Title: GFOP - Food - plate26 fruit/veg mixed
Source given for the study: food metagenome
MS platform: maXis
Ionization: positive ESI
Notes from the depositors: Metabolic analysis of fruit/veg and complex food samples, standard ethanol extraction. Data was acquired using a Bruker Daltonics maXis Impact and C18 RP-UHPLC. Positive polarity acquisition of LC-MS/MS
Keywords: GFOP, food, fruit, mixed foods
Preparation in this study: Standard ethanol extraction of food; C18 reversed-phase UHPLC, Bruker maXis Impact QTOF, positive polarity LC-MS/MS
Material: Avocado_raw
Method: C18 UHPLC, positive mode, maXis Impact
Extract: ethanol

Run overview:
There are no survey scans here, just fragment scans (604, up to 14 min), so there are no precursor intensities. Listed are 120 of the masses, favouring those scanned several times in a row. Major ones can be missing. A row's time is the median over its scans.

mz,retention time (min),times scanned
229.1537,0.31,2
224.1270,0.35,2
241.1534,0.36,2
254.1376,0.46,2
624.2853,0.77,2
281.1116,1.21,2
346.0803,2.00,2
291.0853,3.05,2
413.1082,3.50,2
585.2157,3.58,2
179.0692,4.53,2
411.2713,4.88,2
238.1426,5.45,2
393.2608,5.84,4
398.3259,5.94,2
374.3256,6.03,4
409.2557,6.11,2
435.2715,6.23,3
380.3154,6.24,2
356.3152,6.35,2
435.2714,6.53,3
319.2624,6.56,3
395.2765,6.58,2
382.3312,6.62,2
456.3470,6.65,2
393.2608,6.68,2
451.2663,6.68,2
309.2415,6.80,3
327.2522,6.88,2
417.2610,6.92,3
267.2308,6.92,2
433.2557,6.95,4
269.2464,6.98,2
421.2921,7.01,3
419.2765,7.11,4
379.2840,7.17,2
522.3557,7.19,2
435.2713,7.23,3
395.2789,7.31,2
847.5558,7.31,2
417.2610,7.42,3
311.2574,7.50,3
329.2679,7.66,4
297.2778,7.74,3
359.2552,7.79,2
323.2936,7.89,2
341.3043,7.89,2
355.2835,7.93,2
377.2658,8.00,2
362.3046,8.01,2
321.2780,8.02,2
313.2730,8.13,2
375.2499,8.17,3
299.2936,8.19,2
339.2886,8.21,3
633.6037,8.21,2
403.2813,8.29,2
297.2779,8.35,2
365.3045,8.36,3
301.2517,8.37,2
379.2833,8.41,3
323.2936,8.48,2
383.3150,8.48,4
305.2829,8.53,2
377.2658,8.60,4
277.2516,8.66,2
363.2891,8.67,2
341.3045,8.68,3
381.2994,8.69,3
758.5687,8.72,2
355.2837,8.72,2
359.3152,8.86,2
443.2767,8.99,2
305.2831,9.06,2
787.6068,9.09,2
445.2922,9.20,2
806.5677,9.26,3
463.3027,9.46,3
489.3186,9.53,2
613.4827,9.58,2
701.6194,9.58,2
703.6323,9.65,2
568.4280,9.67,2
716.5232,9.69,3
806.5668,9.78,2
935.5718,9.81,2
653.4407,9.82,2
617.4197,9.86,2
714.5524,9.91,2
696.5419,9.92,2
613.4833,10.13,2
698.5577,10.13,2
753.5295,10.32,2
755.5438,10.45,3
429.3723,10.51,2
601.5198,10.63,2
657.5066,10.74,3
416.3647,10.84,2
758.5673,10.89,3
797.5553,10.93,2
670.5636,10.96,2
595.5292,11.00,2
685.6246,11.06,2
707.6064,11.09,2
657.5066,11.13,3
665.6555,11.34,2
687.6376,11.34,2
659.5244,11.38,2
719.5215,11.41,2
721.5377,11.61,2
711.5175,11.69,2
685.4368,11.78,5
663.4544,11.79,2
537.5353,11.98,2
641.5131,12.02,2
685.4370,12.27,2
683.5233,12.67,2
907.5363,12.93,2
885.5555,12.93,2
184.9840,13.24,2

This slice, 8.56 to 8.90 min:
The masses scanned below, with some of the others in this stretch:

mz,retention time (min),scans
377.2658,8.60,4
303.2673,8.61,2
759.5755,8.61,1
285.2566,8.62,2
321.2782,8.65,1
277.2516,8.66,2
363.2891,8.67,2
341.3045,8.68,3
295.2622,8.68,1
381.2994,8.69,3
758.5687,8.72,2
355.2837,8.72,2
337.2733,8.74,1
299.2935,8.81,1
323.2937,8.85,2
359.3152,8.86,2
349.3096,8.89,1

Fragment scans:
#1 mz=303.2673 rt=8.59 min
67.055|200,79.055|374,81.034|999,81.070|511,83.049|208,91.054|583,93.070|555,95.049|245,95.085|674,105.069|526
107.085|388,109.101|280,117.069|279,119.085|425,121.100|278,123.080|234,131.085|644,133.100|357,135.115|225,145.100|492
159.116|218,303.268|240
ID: Composition C21H35O+; not identified further. (p = 0.99).
Assigned peaks: 79.055: C6H7+; 81.034: C5H5O+; 81.070: C6H9+; 83.049: C5H7O+; 91.054: C7H7+; 93.070: C7H9+; 95.049: C6H7O+; 95.085: C7H11+; 105.069: C8H9+; 107.085: C8H11+; 109.101: C8H13+; 117.069: C9H9+; 119.085: C9H11+; 121.100: C9H13+; 123.080: C8H11O+; 131.085: C10H11+; 133.100: C10H13+; 135.115: C10H15+; 145.100: C11H13+; 159.116: C12H15+; 303.268: precursor

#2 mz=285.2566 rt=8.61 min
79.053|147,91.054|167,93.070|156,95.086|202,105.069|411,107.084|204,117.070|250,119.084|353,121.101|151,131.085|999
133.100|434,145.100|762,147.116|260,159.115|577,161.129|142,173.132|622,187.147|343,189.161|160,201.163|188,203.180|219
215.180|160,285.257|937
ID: Composition C21H33+; not identified further. (p = 1.00).
Assigned peaks: 79.053: C6H7+; 91.054: C7H7+; 93.070: C7H9+; 95.086: C7H11+; 105.069: C8H9+; 107.084: C8H11+; 117.070: C9H9+; 119.084: C9H11+; 121.101: C9H13+; 131.085: C10H11+; 133.100: C10H13+; 145.100: C11H13+; 147.116: C11H15+; 159.115: C12H15+; 173.132: C13H17+; 187.147: C14H19+ (C7H14 lost); 201.163: C15H21+ (C6H12 lost); 285.257: precursor

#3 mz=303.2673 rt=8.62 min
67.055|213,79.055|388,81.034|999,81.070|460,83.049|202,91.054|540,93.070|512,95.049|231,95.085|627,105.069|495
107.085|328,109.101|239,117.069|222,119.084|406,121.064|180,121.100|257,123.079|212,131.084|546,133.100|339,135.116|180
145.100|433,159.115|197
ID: Composition C21H35O+; not identified further. (p = 1.00).
Assigned peaks: 79.055: C6H7+; 81.034: C5H5O+; 81.070: C6H9+; 83.049: C5H7O+; 91.054: C7H7+; 93.070: C7H9+; 95.049: C6H7O+; 95.085: C7H11+; 105.069: C8H9+; 107.085: C8H11+; 109.101: C8H13+; 117.069: C9H9+; 119.084: C9H11+; 121.064: C8H9O+; 121.100: C9H13+; 123.079: C8H11O+; 131.084: C10H11+; 133.100: C10H13+; 135.116: C10H15+; 145.100: C11H13+; 159.115: C12H15+

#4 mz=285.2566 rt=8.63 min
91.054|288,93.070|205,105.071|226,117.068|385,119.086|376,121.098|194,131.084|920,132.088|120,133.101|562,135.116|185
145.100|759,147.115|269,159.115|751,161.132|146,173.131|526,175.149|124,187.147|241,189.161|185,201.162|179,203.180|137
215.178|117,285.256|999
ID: Composition C21H33+; not identified further. (p = 1.00).
Assigned peaks: 91.054: C7H7+; 93.070: C7H9+; 117.068: C9H9+; 119.086: C9H11+; 131.084: C10H11+; 133.101: C10H13+; 135.116: C10H15+; 145.100: C11H13+; 147.115: C11H15+; 159.115: C12H15+; 161.132: C12H17+; 173.131: C13H17+; 187.147: C14H19+ (C7H14 lost); 201.162: C15H21+ (C6H12 lost); 215.178: C16H23+ (C5H10 lost); 285.256: precursor

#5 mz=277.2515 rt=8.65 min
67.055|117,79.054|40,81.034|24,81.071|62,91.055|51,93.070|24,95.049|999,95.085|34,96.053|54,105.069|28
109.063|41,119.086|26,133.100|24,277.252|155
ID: Composition C19H33O+; not identified further. (p = 1.00).
Structure candidates, most likely first: 0.08 1-(furan-2-yl)pentadecan-1-ol, CCCCCCCCCCCCCCC(O)c1ccco1 as [M+H-H2O]+; 0.06 2-[(E)-pentadec-1-enyl]furan, CCCCCCCCCCCCCC=Cc1ccco1 as [M+H]+; 0.86 other
Assigned peaks: 79.054: C6H7+; 81.071: C6H9+; 91.055: C7H7+; 95.049: C6H7O+; 277.252: precursor

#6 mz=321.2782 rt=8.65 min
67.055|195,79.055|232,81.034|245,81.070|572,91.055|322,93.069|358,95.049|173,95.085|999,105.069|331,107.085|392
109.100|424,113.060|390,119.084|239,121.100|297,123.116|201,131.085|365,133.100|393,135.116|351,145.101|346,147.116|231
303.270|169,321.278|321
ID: Composition C21H37O2+; not identified further. Another ion of the same compound would help confirm this. (p = 0.91).
Assigned peaks: 79.055: C6H7+; 81.034: C5H5O+; 81.070: C6H9+; 91.055: C7H7+; 93.069: C7H9+; 95.049: C6H7O+; 95.085: C7H11+; 105.069: C8H9+; 107.085: C8H11+; 109.100: C8H13+; 113.060: C6H9O2+; 119.084: C9H11+; 121.100: C9H13+; 123.116: C9H15+; 131.085: C10H11+; 133.100: C10H13+; 135.116: C10H15+; 145.101: C11H13+; 147.116: C11H15+; 321.278: precursor

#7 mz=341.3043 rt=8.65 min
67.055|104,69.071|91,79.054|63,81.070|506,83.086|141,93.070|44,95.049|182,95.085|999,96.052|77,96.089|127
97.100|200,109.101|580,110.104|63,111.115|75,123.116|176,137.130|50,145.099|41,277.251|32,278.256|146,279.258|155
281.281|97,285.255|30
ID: Composition C21H41O3+; not identified further. (p = 0.99).
Assigned peaks: 67.055: C5H7+; 79.054: C6H7+; 81.070: C6H9+; 83.086: C6H11+; 93.070: C7H9+; 95.049: C6H7O+; 95.085: C7H11+; 97.100: C7H13+; 109.101: C8H13+; 111.115: C8H15+; 123.116: C9H15+; 281.281: C19H37O+ (C2H4O2 lost)

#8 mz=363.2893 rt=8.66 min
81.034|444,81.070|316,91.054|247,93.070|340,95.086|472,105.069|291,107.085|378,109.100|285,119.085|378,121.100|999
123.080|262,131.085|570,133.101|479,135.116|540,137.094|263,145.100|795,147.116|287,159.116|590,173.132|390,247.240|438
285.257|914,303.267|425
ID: Tentative composition C23H39O3+. (p = 0.69).
Assigned peaks: 81.034: C5H5O+; 81.070: C6H9+; 91.054: C7H7+; 93.070: C7H9+; 95.086: C7H11+; 105.069: C8H9+; 107.085: C8H11+; 109.100: C8H13+; 119.085: C9H11+; 121.100: C9H13+; 123.080: C8H11O+; 131.085: C10H11+; 133.101: C10H13+; 135.116: C10H15+; 145.100: C11H13+; 147.116: C11H15+; 159.116: C12H15+; 173.132: C13H17+; 247.240: C18H31+; 285.257: C21H33+ (C2H6O3 lost); 303.267: C21H35O+ (C2H4O2 lost)

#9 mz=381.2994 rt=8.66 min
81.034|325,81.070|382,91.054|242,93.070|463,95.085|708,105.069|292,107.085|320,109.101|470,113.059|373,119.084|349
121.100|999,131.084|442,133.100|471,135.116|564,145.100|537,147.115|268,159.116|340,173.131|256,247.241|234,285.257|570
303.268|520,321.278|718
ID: Tentative composition C23H41O4+. (p = 0.59).
Structure candidates for C23H40O4 [M+H]+, most likely first: 0.16 Persin, CCCCCC=CCC=CCCCCCCCC(=O)CC(O)COC(C)=O; 0.84 other
Assigned peaks: 81.034: C5H5O+; 81.070: C6H9+; 91.054: C7H7+; 93.070: C7H9+; 95.085: C7H11+; 105.069: C8H9+; 107.085: C8H11+; 109.101: C8H13+; 113.059: C6H9O2+; 119.084: C9H11+; 121.100: C9H13+; 131.084: C10H11+; 133.100: C10H13+; 135.116: C10H15+; 145.100: C11H13+; 147.115: C11H15+; 159.116: C12H15+; 173.131: C13H17+; 247.241: C18H31+; 285.257: C21H33+; 303.268: C21H35O+ (C2H6O3 lost); 321.278: C21H37O2+ (C2H4O2 lost)

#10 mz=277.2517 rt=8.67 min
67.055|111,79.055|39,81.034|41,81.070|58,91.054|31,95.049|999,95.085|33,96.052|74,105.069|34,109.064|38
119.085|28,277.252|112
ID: Composition C19H33O+; not identified further. (p = 0.99).
Structure candidates for C19H32O [M+H]+, most likely first: 0.11 2-pentadec-14-enylfuran, C=CCCCCCCCCCCCCCc1ccco1; 0.89 other
Assigned peaks: 81.034: C5H5O+; 81.070: C6H9+; 95.049: C6H7O+; 277.252: precursor

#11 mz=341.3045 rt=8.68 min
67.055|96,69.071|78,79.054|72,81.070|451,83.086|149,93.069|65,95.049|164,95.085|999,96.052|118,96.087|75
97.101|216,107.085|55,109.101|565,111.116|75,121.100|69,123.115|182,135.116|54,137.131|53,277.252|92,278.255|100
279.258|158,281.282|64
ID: Composition C21H41O3+; not identified further. (p = 0.99).
Assigned peaks: 67.055: C5H7+; 79.054: C6H7+; 81.070: C6H9+; 83.086: C6H11+; 93.069: C7H9+; 95.049: C6H7O+; 95.085: C7H11+; 97.101: C7H13+; 107.085: C8H11+; 109.101: C8H13+; 111.116: C8H15+; 121.100: C9H13+; 123.115: C9H15+; 135.116: C10H15+; 137.131: C10H17+; 277.252: C19H33O+; 281.282: C19H37O+ (C2H4O2 lost)

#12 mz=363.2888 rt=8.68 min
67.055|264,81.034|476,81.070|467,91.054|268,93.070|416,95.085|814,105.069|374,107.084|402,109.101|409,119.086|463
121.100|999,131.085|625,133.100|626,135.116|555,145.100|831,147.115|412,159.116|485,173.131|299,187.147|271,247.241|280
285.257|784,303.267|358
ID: Tentative composition C23H39O3+. (p = 0.69).
Assigned peaks: 81.070: C6H9+; 91.054: C7H7+; 93.070: C7H9+; 95.085: C7H11+; 105.069: C8H9+; 107.084: C8H11+; 109.101: C8H13+; 119.086: C9H11+; 121.100: C9H13+; 131.085: C10H11+; 133.100: C10H13+; 135.116: C10H15+; 145.100: C11H13+; 159.116: C12H15+; 173.131: C13H17+; 187.147: C14H19+; 247.241: C18H31+; 285.257: C21H33+ (C2H6O3 lost); 303.267: C21H35O+ (C2H4O2 lost)

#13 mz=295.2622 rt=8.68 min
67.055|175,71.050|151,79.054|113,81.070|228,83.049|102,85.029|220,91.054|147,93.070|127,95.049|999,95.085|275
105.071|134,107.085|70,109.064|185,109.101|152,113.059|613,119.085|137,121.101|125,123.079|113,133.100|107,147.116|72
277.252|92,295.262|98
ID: Composition C19H35O2+; not identified further. (p = 1.00).
Assigned peaks: 79.054: C6H7+; 81.070: C6H9+; 83.049: C5H7O+; 85.029: C4H5O2+; 91.054: C7H7+; 93.070: C7H9+; 95.049: C6H7O+; 95.085: C7H11+; 107.085: C8H11+; 109.064: C7H9O+; 109.101: C8H13+; 113.059: C6H9O2+; 119.085: C9H11+; 121.101: C9H13+; 123.079: C8H11O+; 133.100: C10H13+; 147.116: C11H15+; 277.252: C19H33O+ (H2O lost); 295.262: precursor

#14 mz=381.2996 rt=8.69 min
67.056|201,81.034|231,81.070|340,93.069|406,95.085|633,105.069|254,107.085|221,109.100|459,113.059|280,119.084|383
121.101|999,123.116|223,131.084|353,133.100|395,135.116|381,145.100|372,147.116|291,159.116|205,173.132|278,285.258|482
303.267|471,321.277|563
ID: Tentative composition C23H41O4+. (p = 0.59).
Structure candidates for C23H40O4 [M+H]+, most likely first: 0.16 Persin, CCCCCC=CCC=CCCCCCCCC(=O)CC(O)COC(C)=O; 0.84 other
Assigned peaks: 81.034: C5H5O+; 81.070: C6H9+; 93.069: C7H9+; 95.085: C7H11+; 105.069: C8H9+; 107.085: C8H11+; 109.100: C8H13+; 113.059: C6H9O2+; 119.084: C9H11+; 121.101: C9H13+; 123.116: C9H15+; 131.084: C10H11+; 133.100: C10H13+; 135.116: C10H15+; 145.100: C11H13+; 147.116: C11H15+; 159.116: C12H15+; 173.132: C13H17+; 285.258: C21H33+; 303.267: C21H35O+ (C2H6O3 lost); 321.277: C21H37O2+ (C2H4O2 lost)

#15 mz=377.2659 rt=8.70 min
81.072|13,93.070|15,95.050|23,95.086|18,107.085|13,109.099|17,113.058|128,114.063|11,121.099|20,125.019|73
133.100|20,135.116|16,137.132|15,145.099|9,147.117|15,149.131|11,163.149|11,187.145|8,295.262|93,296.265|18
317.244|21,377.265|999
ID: C21H38NaO4+; most likely C21H38O4 as [M+Na]+. No structure assigned. (p = 0.97).
Structure candidates for C21H38O4 [M+Na]+, most likely first: 0.36 Persenone B, CCCCCCCCCCCCCC=CC(=O)CC(O)COC(C)=O; 0.07 15-(2-methyl-1,3-dioxolan-2-yl)pentadec-9-en-5-yl acetate, CCCCC(CCCC=CCCCCCC1(C)OCCO1)OC(C)=O; 0.57 other
Assigned peaks: 93.070: C7H9+; 95.050: C6H7O+; 95.086: C7H11+; 107.085: C8H11+; 113.058: C6H9O2+; 121.099: C9H13+; 125.019: C4H6NaO3+; 133.100: C10H13+; 135.116: C10H15+; 137.132: C10H17+; 147.117: C11H15+; 149.131: C11H17+; 295.262: C19H35O2+ (C2H3NaO2 lost); 317.244: C19H34NaO2+ (C2H4O2 lost); 377.265: precursor

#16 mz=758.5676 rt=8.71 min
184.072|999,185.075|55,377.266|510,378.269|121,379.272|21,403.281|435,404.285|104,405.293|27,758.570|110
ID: Level 3: PC 34:2 | C42H80NO8P | [M+H]+.
Assigned peaks: 184.072: C5H15NO4P+; 377.266: C23H37O4+; 403.281: C25H39O4+; 758.570: precursor

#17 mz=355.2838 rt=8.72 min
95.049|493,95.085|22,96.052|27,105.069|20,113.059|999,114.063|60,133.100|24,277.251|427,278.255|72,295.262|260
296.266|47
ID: C21H39O4+; most likely C21H38O4 as [M+H]+. No structure assigned. (p = 0.96).
Structure candidates for C21H38O4 [M+H]+, most likely first: 0.38 Persenone B, CCCCCCCCCCCCCC=CC(=O)CC(O)COC(C)=O; 0.04 [(2R,3R,4R)-2-methyl-5-oxo-4-tetradecyloxolan-3-yl] acetate, CCCCCCCCCCCCCCC1C(=O)OC(C)C1OC(C)=O; 0.03 7-(2-hydroxytetradecyl)-2,6-dioxabicyclo[3.3.1]nonan-3-one, CCCCCCCCCCCCC(O)CC1CC2CC(CC(=O)O2)O1; 0.55 other
Assigned peaks: 95.049: C6H7O+; 113.059: C6H9O2+; 277.251: C19H33O+ (C2H6O3 lost); 295.262: C19H35O2+ (C2H4O2 lost)

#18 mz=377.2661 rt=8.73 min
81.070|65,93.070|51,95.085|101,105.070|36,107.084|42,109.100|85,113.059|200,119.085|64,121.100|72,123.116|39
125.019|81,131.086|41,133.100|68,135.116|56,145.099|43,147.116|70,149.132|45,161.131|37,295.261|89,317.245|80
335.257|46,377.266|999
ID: C21H38NaO4+; most likely C21H38O4 as [M+Na]+. No structure assigned. This scan alone may not settle the call. (p = 0.91).
Structure candidates for C21H38O4 [M+Na]+, most likely first: 0.32 Persenone B, CCCCCCCCCCCCCC=CC(=O)CC(O)COC(C)=O; 0.06 15-(2-methyl-1,3-dioxolan-2-yl)pentadec-9-en-5-yl acetate, CCCCC(CCCC=CCCCCCC1(C)OCCO1)OC(C)=O; 0.62 other
Assigned peaks: 81.070: C6H9+; 93.070: C7H9+; 95.085: C7H11+; 105.070: C8H9+; 107.084: C8H11+; 109.100: C8H13+; 113.059: C6H9O2+; 119.085: C9H11+; 121.100: C9H13+; 123.116: C9H15+; 125.019: C4H6NaO3+; 131.086: C10H11+; 133.100: C10H13+; 135.116: C10H15+; 145.099: C11H13+; 147.116: C11H15+; 149.132: C11H17+; 161.131: C12H17+; 335.257: C21H35O3+; 377.266: precursor

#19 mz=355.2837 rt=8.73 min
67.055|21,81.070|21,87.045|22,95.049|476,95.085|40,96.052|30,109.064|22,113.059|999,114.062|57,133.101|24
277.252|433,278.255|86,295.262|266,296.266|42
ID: C21H39O4+; most likely C21H38O4 as [M+H]+. No structure assigned. (p = 0.96).
Structure candidates for C21H38O4 [M+H]+, most likely first: 0.38 Persenone B, CCCCCCCCCCCCCC=CC(=O)CC(O)COC(C)=O; 0.04 [(2R,3R,4R)-2-methyl-5-oxo-4-tetradecyloxolan-3-yl] acetate, CCCCCCCCCCCCCCC1C(=O)OC(C)C1OC(C)=O; 0.03 7-(2-hydroxytetradecyl)-2,6-dioxabicyclo[3.3.1]nonan-3-one, CCCCCCCCCCCCC(O)CC1CC2CC(CC(=O)O2)O1; 0.55 other
Assigned peaks: 95.049: C6H7O+; 113.059: C6H9O2+; 277.252: C19H33O+ (C2H6O3 lost); 295.262: C19H35O2+ (C2H4O2 lost)

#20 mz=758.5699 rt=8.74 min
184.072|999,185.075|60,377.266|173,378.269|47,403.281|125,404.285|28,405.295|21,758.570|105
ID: Lipid: PC 34:2 (C42H80NO8P, [M+H]+). Sum composition; the individual chains are not resolved.
Assigned peaks: 184.072: C5H15NO4P+; 377.266: C23H37O4+; 403.281: C25H39O4+; 758.570: precursor

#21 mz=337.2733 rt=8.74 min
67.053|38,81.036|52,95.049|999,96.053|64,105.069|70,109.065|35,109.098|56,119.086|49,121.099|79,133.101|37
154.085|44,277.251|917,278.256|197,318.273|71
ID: Appears at about the same time as scan 17, and the two masses fit one molecule, C21H38O4, as [M+H]+ there and [M+H-H2O]+ here. So this ion is probably C21H37O3+.
Structure candidates for C21H36O3 [M+H]+, most likely first: 0.20 CCCCCCCCCCCCCCc1ccc(CC(=O)OC)o1 (in silico); 0.05 [(16E)-4-oxononadeca-16,18-dienyl] acetate, C=CC=CCCCCCCCCCCCC(=O)CCCOC(C)=O; 0.75 other
Assigned peaks: 95.049: C6H7O+; 105.069: C8H9+; 277.251: C19H33O+ (C2H4O2 lost)

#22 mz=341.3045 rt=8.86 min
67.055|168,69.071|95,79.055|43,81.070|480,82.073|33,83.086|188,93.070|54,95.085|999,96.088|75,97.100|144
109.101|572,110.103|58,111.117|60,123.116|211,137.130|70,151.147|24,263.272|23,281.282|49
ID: Composition C21H41O3+; not identified further. (p = 1.00).
Structure candidates for C21H40O3 [M+H]+, most likely first: 0.14 (2-heptadec-8-enyl-1,3-dioxolan-4-yl)methanol, CCCCCCCCC=CCCCCCCCC1OCC(CO)O1; 0.86 other
Assigned peaks: 69.071: C5H9+; 79.055: C6H7+; 81.070: C6H9+; 83.086: C6H11+; 93.070: C7H9+; 95.085: C7H11+; 97.100: C7H13+; 109.101: C8H13+; 111.117: C8H15+; 123.116: C9H15+; 281.282: C19H37O+ (C2H4O2 lost)

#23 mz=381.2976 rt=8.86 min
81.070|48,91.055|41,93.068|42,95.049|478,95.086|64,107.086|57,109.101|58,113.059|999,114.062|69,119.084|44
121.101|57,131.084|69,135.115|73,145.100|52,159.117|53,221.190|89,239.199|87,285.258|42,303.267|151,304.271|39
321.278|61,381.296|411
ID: C21H42NaO4+; most likely C21H42O4 as [M+Na]+. No structure assigned. (p = 0.85). Likely class: Fatty Acyls. Another ion of the same compound would help confirm this.
Assigned peaks: 81.070: C6H9+; 93.068: C7H9+; 95.049: C6H7O+; 95.086: C7H11+; 107.086: C8H11+; 109.101: C8H13+; 113.059: C6H9O2+; 119.084: C9H11+; 121.101: C9H13+; 131.084: C10H11+; 135.115: C10H15+; 145.100: C11H13+; 159.117: C12H15+; 239.199: C15H27O2+; 285.258: C21H33+; 303.267: C21H35O+; 321.278: C21H37O2+; 381.296: precursor

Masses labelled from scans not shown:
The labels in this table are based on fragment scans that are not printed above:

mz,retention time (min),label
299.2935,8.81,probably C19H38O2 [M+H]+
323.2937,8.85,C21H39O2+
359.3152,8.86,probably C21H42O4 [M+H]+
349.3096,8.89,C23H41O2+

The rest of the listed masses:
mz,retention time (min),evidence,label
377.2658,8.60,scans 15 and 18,probably C21H38O4 [M+Na]+
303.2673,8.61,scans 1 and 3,C21H35O+
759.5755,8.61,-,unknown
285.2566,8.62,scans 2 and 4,C21H33+
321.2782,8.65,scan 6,probably C21H37O2+
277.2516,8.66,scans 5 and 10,C19H33O+
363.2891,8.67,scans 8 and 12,tentatively C23H39O3+
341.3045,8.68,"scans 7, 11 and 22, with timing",probably [M+H-H2O]+ of the molecule that gives 381.2994 (C21H42O4)
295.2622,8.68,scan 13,C19H35O2+
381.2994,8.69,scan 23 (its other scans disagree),probably C21H42O4 [M+Na]+
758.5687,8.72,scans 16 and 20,"PC 34:2, C42H80NO8P [M+H]+"
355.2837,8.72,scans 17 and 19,probably C21H38O4 [M+H]+
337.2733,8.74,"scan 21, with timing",probably [M+H-H2O]+ of the molecule that gives 355.2837 (C21H38O4)

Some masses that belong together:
- At 8.69 min, 2 masses probably come from one molecule, C21H42O4: 381.2994 [M+Na]+ and 341.3045 [M+H-H2O]+.
- At 8.72 min, 2 masses probably come from one molecule, C21H38O4: 355.2837 [M+H]+ and 337.2733 [M+H-H2O]+.